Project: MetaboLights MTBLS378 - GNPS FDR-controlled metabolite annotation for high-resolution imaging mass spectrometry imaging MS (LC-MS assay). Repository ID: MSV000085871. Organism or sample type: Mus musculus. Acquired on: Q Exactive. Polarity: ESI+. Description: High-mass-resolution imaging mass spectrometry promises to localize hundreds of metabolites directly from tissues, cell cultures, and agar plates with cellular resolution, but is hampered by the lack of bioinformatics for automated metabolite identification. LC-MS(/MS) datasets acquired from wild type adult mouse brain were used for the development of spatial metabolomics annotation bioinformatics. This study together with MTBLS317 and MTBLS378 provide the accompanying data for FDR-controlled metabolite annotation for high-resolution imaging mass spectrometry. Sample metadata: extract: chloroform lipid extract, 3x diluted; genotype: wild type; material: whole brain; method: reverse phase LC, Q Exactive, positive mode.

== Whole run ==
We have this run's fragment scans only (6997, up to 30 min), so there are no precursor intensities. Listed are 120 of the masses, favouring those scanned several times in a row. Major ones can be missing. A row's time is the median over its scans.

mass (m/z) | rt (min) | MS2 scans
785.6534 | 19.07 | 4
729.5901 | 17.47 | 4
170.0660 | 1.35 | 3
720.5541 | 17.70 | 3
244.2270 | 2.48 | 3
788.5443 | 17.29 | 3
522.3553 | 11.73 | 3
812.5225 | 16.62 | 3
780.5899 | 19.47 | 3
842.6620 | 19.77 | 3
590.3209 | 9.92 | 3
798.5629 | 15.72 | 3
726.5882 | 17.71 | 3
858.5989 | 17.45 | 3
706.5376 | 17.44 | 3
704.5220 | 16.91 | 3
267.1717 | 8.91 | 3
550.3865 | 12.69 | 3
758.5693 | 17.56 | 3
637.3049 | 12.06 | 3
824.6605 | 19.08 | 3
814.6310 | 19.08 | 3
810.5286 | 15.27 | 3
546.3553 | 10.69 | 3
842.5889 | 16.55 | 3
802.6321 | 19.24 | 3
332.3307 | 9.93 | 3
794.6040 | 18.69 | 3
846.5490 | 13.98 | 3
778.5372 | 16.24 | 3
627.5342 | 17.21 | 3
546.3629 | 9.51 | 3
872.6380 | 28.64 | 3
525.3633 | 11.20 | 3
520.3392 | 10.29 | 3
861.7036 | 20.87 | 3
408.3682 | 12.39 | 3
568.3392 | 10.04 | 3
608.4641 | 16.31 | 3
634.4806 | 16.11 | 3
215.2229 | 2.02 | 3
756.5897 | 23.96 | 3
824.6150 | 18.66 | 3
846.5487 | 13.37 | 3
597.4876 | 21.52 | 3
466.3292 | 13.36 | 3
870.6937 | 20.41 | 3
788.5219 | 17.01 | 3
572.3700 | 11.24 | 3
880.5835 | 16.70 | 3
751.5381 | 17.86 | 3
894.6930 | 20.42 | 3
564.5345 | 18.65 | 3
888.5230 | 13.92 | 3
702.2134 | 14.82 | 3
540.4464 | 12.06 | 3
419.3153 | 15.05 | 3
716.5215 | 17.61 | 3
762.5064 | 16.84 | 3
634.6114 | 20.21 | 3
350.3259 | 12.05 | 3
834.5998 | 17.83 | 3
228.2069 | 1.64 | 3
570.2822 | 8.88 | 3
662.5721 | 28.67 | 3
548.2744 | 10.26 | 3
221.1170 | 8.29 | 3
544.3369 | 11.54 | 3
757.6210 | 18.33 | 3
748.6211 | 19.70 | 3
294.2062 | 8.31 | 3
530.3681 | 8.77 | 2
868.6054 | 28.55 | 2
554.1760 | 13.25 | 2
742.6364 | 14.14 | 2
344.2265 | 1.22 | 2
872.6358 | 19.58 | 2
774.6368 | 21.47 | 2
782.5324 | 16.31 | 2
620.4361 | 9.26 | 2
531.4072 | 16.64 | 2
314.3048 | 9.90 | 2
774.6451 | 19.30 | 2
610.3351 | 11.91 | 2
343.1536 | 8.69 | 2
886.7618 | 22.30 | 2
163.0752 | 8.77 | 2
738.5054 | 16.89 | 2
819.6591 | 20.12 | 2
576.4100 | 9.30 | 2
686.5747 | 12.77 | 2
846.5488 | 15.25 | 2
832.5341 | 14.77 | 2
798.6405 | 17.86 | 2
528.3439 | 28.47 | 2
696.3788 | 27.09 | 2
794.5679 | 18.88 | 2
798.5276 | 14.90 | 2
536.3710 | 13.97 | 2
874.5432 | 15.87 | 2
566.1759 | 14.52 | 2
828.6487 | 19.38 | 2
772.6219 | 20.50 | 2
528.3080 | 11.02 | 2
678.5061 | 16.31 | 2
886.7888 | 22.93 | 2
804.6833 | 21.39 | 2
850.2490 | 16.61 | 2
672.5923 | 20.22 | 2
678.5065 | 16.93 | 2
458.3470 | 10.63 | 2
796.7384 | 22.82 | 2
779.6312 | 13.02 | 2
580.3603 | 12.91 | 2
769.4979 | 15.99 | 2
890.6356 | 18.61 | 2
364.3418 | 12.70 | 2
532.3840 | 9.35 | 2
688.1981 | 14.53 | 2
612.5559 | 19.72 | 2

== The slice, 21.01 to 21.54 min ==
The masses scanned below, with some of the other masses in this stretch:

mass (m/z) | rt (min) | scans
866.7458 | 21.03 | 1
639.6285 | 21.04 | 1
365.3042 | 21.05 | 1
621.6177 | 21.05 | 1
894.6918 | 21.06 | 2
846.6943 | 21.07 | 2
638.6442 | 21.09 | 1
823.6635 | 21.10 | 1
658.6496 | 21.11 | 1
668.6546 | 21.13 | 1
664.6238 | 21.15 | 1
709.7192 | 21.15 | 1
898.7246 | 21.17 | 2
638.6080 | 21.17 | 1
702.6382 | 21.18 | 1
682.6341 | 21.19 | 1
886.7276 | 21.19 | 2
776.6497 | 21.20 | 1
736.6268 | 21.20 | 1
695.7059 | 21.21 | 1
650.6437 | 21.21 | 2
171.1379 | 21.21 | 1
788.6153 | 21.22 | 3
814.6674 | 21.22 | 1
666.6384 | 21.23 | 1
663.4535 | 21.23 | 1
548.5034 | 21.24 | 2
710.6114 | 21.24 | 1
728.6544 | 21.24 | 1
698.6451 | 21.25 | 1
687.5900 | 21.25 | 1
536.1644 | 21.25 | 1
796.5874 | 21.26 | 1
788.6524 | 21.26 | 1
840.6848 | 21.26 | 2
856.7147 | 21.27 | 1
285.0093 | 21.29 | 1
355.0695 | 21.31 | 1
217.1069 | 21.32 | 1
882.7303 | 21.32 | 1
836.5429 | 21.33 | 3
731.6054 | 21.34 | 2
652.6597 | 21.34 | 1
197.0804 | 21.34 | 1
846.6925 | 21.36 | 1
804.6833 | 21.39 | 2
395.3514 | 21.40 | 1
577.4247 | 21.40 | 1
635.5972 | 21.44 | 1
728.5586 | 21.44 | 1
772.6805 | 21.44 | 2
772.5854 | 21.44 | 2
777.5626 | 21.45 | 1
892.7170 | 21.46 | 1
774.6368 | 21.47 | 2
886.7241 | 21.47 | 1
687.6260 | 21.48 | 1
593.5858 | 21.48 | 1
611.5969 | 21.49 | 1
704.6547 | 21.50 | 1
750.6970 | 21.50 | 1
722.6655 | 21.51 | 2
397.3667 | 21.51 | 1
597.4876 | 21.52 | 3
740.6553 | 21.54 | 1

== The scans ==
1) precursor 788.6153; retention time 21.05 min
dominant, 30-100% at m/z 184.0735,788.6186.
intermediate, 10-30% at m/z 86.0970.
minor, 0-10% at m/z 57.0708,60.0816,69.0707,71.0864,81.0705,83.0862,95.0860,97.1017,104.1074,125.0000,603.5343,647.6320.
Level 3: PC 36:1 | C44H86NO8P | [M+H]+.
Peak assignments:
  m/z 86.0970 C5H12N+
  m/z 125.0000 C2H6O4P+
  m/z 788.6186 precursor

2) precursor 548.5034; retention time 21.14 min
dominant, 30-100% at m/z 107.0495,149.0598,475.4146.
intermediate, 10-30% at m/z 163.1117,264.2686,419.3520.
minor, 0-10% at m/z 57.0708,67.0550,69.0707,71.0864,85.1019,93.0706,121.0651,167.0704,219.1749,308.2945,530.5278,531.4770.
[M+NH4]+ of C35H62O3; probably Irganox 1076, CCCCCCCCCCCCCCCCCCOC(=O)CCc1cc(C(C)(C)C)c(O)c(C(C)(C)C)c1 or a near isomer. Confidence 0.79.
Peak assignments:
  m/z 57.0708 C4H9+
  m/z 71.0864 C5H11+
  m/z 85.1019 C6H13+
  m/z 107.0495 C7H7O+
  m/z 149.0598 C9H9O2+
  m/z 163.1117 C11H15O+
  m/z 167.0704 C9H11O3+
  m/z 264.2686 C18H34N+
  m/z 419.3520 C27H47O3+
  m/z 475.4146 C31H55O3+
Structure candidates for C35H62O3 [M+NH4]+, most likely first:
  Irganox 1076, CCCCCCCCCCCCCCCCCCOC(=O)CCc1cc(C(C)(C)C)c(O)c(C(C)(C)C)c1: 22%
  octadecyl 3-(2,3-ditert-butyl-4-hydroxyphenyl)propanoate, CCCCCCCCCCCCCCCCCCOC(=O)CCc1ccc(O)c(C(C)(C)C)c1C(C)(C)C: 4%
  none of these: 74%

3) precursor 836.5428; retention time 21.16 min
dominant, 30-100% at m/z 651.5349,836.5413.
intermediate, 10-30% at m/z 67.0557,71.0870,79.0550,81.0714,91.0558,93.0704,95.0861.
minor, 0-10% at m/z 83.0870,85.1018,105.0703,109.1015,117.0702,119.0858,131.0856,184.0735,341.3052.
phosphatidylserine; PS 40:6; C46H78NO10P; [M+H]+. Only the total of carbons and double bonds is known.
Peak assignments:
  m/z 79.0550 C6H7+
  m/z 85.1018 C6H13+
  m/z 93.0704 C7H9+
  m/z 95.0861 C7H11+
  m/z 105.0703 C8H9+
  m/z 109.1015 C8H13+
  m/z 117.0702 C9H9+
  m/z 119.0858 C9H11+
  m/z 131.0856 C10H11+
  m/z 341.3052 C21H41O3+
  m/z 836.5413 precursor

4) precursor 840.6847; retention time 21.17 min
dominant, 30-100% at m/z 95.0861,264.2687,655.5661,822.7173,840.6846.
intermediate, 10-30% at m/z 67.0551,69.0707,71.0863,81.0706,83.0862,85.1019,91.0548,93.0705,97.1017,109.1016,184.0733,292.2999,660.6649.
Tentative composition C49H95NO7P+. Confidence 0.58.
Peak assignments:
  m/z 67.0551 C5H7+
  m/z 69.0707 C5H9+
  m/z 71.0863 C5H11+
  m/z 81.0706 C6H9+
  m/z 83.0862 C6H11+
  m/z 85.1019 C6H13+
  m/z 91.0548 C7H7+
  m/z 93.0705 C7H9+
  m/z 95.0861 C7H11+
  m/z 97.1017 C7H13+
  m/z 109.1016 C8H13+
  m/z 264.2687 C18H34N+
  m/z 292.2999 C20H38N+
  m/z 840.6846 precursor

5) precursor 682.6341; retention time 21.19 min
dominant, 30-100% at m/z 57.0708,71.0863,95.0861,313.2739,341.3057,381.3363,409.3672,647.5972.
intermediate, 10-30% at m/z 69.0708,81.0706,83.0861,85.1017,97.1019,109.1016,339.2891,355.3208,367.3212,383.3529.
Lipid: DG 39:1 (C42H80O5, [M+NH4]+).
Peak assignments:
  m/z 57.0708 C4H9+
  m/z 69.0708 C5H9+
  m/z 71.0863 C5H11+
  m/z 81.0706 C6H9+
  m/z 83.0861 C6H11+
  m/z 85.1017 C6H13+
  m/z 95.0861 C7H11+
  m/z 97.1019 C7H13+
  m/z 109.1016 C8H13+
  m/z 313.2739 C19H37O3+
  m/z 341.3057 C21H41O3+
  m/z 355.3208 C22H43O3+
  m/z 367.3212 C23H43O3+
  m/z 381.3363 C24H45O3+
  m/z 383.3529 C24H47O3+
  m/z 647.5972 C42H79O4+

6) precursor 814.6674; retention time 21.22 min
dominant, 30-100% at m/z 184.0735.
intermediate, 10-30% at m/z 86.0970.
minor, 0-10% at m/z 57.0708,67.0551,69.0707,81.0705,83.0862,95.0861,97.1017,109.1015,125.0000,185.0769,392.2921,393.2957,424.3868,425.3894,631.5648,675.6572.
Tentative composition C47H93NO7P+. Confidence 0.75. Likely class: Glycerophospholipids.
Peak assignments:
  m/z 69.0707 C5H9+
  m/z 81.0705 C6H9+
  m/z 83.0862 C6H11+
  m/z 86.0970 C5H12N+
  m/z 95.0861 C7H11+
  m/z 97.1017 C7H13+
  m/z 125.0000 C2H6O4P+

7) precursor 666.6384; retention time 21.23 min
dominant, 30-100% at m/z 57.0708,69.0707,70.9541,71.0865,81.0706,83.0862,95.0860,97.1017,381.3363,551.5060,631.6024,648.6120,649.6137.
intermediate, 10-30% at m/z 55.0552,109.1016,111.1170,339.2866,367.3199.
Ion formula C42H84NO4+; adduct and structure open. Confidence 0.90.
Peak assignments:
  m/z 55.0552 C4H7+
  m/z 57.0708 C4H9+
  m/z 69.0707 C5H9+
  m/z 71.0865 C5H11+
  m/z 81.0706 C6H9+
  m/z 83.0862 C6H11+
  m/z 95.0860 C7H11+
  m/z 97.1017 C7H13+
  m/z 109.1016 C8H13+
  m/z 111.1170 C8H15+
  m/z 381.3363 C24H45O3+
  m/z 551.5060 C35H67O4+
  m/z 631.6024 C42H79O3+
  m/z 649.6137 C42H81O4+

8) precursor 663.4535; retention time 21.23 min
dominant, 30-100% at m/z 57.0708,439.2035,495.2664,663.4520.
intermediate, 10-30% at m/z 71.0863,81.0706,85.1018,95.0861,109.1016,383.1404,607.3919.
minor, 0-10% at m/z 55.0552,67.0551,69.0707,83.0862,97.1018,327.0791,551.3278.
Mass differences fit C4H8 to 607.3919. By mass alone: 109.1016 C8H13+, 97.1018 C7H13+, 95.0861 C7H11+, 85.1018 C6H13+, 83.0862 C6H11+, 81.0706 C6H9+, 71.0863 C5H11+, 69.0707 C5H9+, 67.0551 C5H7+.

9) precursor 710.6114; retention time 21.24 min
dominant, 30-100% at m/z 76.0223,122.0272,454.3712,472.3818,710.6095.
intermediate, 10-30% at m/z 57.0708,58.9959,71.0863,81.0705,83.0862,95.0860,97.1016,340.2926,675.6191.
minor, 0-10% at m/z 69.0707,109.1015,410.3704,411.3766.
By mass alone: 109.1015 C8H13+, 97.1016 C7H13+, 95.0860 C7H11+, 83.0862 C6H11+, 81.0705 C6H9+, 71.0863 C5H11+, 69.0707 C5H9+, 57.0708 C4H9+.

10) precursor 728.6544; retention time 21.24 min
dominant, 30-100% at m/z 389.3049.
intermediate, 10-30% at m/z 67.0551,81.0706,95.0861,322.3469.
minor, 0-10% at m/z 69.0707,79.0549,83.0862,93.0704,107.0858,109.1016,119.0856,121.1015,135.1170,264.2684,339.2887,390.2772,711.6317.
By mass alone: 135.1170 C10H15+, 121.1015 C9H13+, 119.0856 C9H11+, 109.1016 C8H13+, 107.0858 C8H11+, 95.0861 C7H11+, 93.0704 C7H9+, 83.0862 C6H11+, 81.0706 C6H9+, 79.0549 C6H7+, 69.0707 C5H9+, 67.0551 C5H7+.

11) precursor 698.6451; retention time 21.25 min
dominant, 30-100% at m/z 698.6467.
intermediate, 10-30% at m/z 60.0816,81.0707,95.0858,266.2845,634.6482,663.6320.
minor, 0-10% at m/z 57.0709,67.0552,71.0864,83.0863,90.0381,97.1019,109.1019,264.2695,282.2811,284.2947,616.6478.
By mass alone: 109.1019 C8H13+, 97.1019 C7H13+, 95.0858 C7H11+, 83.0863 C6H11+, 81.0707 C6H9+, 71.0864 C5H11+, 67.0552 C5H7+, 60.0816 C3H10N+.

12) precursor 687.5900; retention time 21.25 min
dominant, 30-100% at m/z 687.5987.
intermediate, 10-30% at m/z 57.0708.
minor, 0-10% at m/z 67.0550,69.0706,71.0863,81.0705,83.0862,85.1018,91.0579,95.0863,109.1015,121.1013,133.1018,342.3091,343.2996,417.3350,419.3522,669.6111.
Appears at about the same time as scan 5, and together they fit one molecule, C42H80O5, as [M+NH4]+ there and [M+Na]+ here. From this scan alone: Formula candidates: C44H79O5+ 0.27; C42H80NaO5+ 0.08. By mass alone: 133.1018 C10H13+, 121.1013 C9H13+, 109.1015 C8H13+, 95.0863 C7H11+, 85.1018 C6H13+, 83.0862 C6H11+, 81.0705 C6H9+, 71.0863 C5H11+, 69.0706 C5H9+, 67.0550 C5H7+, 57.0708 C4H9+.

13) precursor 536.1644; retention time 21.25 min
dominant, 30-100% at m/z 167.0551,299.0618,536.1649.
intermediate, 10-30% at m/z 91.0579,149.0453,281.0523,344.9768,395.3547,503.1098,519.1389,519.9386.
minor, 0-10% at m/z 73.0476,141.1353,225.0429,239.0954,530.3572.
Mass differences fit NH3 to 519.1389. By mass alone: 149.0453 C5H9O5+.

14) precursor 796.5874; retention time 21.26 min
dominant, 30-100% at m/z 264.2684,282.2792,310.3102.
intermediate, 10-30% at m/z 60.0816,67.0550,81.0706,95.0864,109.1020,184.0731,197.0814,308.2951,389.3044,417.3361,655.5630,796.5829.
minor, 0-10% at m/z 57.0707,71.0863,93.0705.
Tentative composition C45H83NO8P+. Confidence 0.58. Likely class: Glycerophospholipids.
Peak assignments:
  m/z 57.0707 C4H9+
  m/z 60.0816 C3H10N+
  m/z 67.0550 C5H7+
  m/z 71.0863 C5H11+
  m/z 81.0706 C6H9+
  m/z 93.0705 C7H9+
  m/z 95.0864 C7H11+
  m/z 109.1020 C8H13+
  m/z 197.0814 C10H13O4+
  m/z 282.2792 C18H36NO+
  m/z 308.2951 C20H38NO+
  m/z 796.5829 precursor

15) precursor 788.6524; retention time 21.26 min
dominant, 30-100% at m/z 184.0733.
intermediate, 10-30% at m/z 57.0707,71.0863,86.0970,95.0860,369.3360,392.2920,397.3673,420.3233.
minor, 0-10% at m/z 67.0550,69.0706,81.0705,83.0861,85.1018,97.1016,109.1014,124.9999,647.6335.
Ion formula C45H91NO7P+; adduct and structure open. Confidence 0.97. Likely class: Glycerophospholipids.
Peak assignments:
  m/z 57.0707 C4H9+
  m/z 67.0550 C5H7+
  m/z 69.0706 C5H9+
  m/z 71.0863 C5H11+
  m/z 81.0705 C6H9+
  m/z 83.0861 C6H11+
  m/z 85.1018 C6H13+
  m/z 86.0970 C5H12N+
  m/z 95.0860 C7H11+
  m/z 97.1016 C7H13+
  m/z 109.1014 C8H13+
  m/z 124.9999 C2H6O4P+

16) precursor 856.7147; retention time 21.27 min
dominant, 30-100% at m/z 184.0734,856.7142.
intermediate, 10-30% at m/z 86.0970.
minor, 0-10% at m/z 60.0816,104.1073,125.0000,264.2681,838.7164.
Lipid: PC O-42:2 (C50H98NO7P, [M+H]+). Sum composition; the individual chains are not resolved.
Peak assignments:
  m/z 86.0970 C5H12N+
  m/z 125.0000 C2H6O4P+
  m/z 856.7142 precursor

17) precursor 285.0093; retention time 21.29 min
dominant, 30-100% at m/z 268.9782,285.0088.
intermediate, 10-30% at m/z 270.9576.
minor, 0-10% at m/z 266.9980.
Reads as inorganic or metal-containing ion. Confidence 0.80.

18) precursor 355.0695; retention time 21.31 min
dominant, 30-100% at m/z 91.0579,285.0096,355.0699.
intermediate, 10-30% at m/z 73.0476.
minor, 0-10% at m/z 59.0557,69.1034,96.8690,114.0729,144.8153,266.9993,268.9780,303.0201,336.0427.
Reads as siloxane background ion. Confidence 0.95.

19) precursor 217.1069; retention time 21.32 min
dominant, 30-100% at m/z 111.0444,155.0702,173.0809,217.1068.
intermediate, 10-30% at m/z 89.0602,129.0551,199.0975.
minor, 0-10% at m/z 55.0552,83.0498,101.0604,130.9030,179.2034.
[M+H]+ of C10H16O5; best candidate, uncertain: Lactone G (AA-DEG), O=C1CCCCC(=O)OCCOCCO1. Confidence 0.61.
Peak assignments:
  m/z 55.0552 C4H7+
  m/z 83.0498 C5H7O+
  m/z 89.0602 C4H9O2+
  m/z 101.0604 C5H9O2+
  m/z 111.0444 C6H7O2+
  m/z 129.0551 C6H9O3+
  m/z 155.0702 C8H11O3+
  m/z 173.0809 C8H13O4+
  m/z 199.0975 C10H15O4+
  m/z 217.1068 precursor
Structure candidates for C10H16O5 [M+H]+, most likely first:
  Lactone G (AA-DEG), O=C1CCCCC(=O)OCCOCCO1: 61%
  none of these: 39%

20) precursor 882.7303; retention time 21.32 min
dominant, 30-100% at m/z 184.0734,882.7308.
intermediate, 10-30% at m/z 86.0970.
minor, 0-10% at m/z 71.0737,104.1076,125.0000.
[M+H]+ of PC O-44:3, C52H100NO7P (rule-based lipid annotation).
Peak assignments:
  m/z 86.0970 C5H12N+
  m/z 125.0000 C2H6O4P+
  m/z 882.7308 precursor

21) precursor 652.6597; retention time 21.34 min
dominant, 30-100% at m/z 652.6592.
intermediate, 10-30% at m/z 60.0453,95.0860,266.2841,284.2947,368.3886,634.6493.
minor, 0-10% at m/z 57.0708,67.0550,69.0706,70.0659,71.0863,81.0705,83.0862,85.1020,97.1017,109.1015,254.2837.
Ion formula C42H86NO3+; adduct and structure open.

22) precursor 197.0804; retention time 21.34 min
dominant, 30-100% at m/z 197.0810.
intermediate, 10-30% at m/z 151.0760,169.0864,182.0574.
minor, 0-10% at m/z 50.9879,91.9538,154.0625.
Ion formula C10H13O4+; adduct and structure open. Confidence 1.00.
Peak assignments:
  m/z 151.0760 C9H11O2+
  m/z 154.0625 C8H10O3+•
  m/z 169.0864 C9H13O3+
  m/z 182.0574 C9H10O4+•
  m/z 197.0810 precursor

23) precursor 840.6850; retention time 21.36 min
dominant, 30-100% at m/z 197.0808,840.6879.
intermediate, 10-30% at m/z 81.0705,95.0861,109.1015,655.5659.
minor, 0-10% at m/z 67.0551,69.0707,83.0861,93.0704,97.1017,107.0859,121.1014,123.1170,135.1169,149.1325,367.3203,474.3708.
Tentative composition C49H95NO7P+. This spectrum alone may not be enough to confirm it. Confidence 0.58.
Peak assignments:
  m/z 67.0551 C5H7+
  m/z 69.0707 C5H9+
  m/z 81.0705 C6H9+
  m/z 83.0861 C6H11+
  m/z 93.0704 C7H9+
  m/z 95.0861 C7H11+
  m/z 97.1017 C7H13+
  m/z 107.0859 C8H11+
  m/z 109.1015 C8H13+
  m/z 121.1014 C9H13+
  m/z 123.1170 C9H15+
  m/z 135.1169 C10H15+
  m/z 149.1325 C11H17+
  m/z 197.0808 C10H13O4+
  m/z 474.3708 C26H53NO4P+
  m/z 840.6879 precursor

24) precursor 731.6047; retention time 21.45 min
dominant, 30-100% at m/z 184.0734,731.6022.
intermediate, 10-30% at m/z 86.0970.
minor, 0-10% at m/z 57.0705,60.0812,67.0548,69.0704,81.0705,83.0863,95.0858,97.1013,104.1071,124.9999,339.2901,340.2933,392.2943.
Level 3: SM 36:1;O2 | C41H83N2O6P | [M+H]+.
Peak assignments:
  m/z 86.0970 C5H12N+
  m/z 124.9999 C2H6O4P+
  m/z 731.6022 precursor

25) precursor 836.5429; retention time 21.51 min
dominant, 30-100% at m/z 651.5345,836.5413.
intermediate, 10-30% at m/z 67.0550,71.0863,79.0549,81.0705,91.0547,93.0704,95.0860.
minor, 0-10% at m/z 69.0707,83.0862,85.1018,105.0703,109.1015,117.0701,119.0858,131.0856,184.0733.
Level 3: PS 40:6 | C46H78NO10P | [M+H]+. Only the total of carbons and double bonds is known.
Peak assignments:
  m/z 67.0550 C5H7+
  m/z 69.0707 C5H9+
  m/z 71.0863 C5H11+
  m/z 79.0549 C6H7+
  m/z 81.0705 C6H9+
  m/z 83.0862 C6H11+
  m/z 85.1018 C6H13+
  m/z 91.0547 C7H7+
  m/z 93.0704 C7H9+
  m/z 95.0860 C7H11+
  m/z 105.0703 C8H9+
  m/z 109.1015 C8H13+
  m/z 117.0701 C9H9+
  m/z 119.0858 C9H11+
  m/z 131.0856 C10H11+
  m/z 836.5413 precursor

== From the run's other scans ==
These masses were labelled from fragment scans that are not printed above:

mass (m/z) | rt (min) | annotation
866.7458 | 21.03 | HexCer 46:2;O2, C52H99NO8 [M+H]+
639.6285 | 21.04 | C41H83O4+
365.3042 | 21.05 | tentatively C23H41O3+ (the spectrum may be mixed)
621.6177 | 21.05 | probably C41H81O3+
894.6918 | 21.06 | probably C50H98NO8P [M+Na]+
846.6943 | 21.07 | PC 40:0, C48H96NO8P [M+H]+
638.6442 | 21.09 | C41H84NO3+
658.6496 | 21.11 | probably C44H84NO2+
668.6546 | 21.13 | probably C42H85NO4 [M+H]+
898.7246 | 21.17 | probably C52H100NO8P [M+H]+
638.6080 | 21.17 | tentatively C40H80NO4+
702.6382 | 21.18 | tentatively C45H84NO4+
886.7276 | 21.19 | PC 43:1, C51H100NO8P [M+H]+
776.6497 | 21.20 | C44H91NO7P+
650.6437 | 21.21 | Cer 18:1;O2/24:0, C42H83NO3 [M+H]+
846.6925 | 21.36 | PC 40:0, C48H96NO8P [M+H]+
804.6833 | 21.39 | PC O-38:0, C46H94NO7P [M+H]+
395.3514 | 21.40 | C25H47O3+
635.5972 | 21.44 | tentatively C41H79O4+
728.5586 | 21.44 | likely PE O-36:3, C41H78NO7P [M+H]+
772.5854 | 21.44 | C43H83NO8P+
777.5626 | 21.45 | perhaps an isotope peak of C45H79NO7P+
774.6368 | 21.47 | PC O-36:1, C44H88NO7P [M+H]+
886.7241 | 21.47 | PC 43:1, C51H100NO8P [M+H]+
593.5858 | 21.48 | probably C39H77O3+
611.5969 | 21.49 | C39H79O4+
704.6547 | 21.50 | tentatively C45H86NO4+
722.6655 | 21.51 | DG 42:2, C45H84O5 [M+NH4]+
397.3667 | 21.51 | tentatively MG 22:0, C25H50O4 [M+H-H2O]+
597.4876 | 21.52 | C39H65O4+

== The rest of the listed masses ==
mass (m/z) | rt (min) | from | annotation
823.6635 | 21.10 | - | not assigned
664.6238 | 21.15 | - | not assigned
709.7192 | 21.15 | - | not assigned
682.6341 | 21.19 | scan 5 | DG 39:1, C42H80O5 [M+NH4]+
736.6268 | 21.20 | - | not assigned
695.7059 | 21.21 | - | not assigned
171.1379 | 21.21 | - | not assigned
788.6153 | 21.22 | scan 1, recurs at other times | PC 36:1, C44H86NO8P [M+H]+ (perhaps background, or a peak's tail)
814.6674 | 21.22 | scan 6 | tentatively C47H93NO7P+
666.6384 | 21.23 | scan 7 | C42H84NO4+
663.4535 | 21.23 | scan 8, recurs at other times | not assigned (perhaps background, or a peak's tail)
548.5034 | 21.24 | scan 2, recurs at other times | likely Irganox 1076 or an isomer, C35H62O3 [M+NH4]+, usually a lab contaminant (perhaps background, or a peak's tail)
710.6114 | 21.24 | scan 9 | not assigned
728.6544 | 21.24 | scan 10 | not assigned
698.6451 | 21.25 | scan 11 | not assigned
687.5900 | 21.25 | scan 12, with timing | probably [M+Na]+ of the molecule that gives 682.6341 (DG 39:1)
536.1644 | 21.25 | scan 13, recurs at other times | not assigned (perhaps background, or a peak's tail)
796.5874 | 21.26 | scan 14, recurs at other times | tentatively C45H83NO8P+ (perhaps background, or a peak's tail)
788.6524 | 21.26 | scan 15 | C45H91NO7P+
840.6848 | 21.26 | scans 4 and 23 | tentatively C49H95NO7P+
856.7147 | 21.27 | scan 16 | PC O-42:2, C50H98NO7P [M+H]+
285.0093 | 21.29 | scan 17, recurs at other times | probably an inorganic or metal-containing ion (perhaps background, or a peak's tail)
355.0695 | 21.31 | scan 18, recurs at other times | probably a siloxane background ion (perhaps background, or a peak's tail)
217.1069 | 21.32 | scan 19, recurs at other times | tentatively Lactone G (AA-DEG), C10H16O5 [M+H]+, usually a lab contaminant (perhaps background, or a peak's tail)
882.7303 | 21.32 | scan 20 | PC O-44:3, C52H100NO7P [M+H]+
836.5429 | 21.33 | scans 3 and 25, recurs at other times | PS 40:6, C46H78NO10P [M+H]+ (perhaps background, or a peak's tail)
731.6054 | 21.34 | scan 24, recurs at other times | SM 36:1;O2, C41H83N2O6P [M+H]+ (perhaps background, or a peak's tail)
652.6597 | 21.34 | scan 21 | probably C42H86NO3+
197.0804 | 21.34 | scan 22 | C10H13O4+
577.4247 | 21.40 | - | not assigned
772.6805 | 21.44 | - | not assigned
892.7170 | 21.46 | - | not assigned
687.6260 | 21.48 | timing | probably [M+H-H2O]+ of the molecule that gives 722.6655 (DG 42:2)
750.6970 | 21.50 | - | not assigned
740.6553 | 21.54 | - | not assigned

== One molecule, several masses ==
- At 21.19 min, 2 masses probably come from one molecule, DG 39:1 (C42H80O5): 682.6341 [M+NH4]+ and 687.5900 [M+Na]+.
- At 21.51 min, 2 masses probably come from one molecule, DG 42:2 (C45H84O5): 722.6655 [M+NH4]+ and 687.6260 [M+H-H2O]+.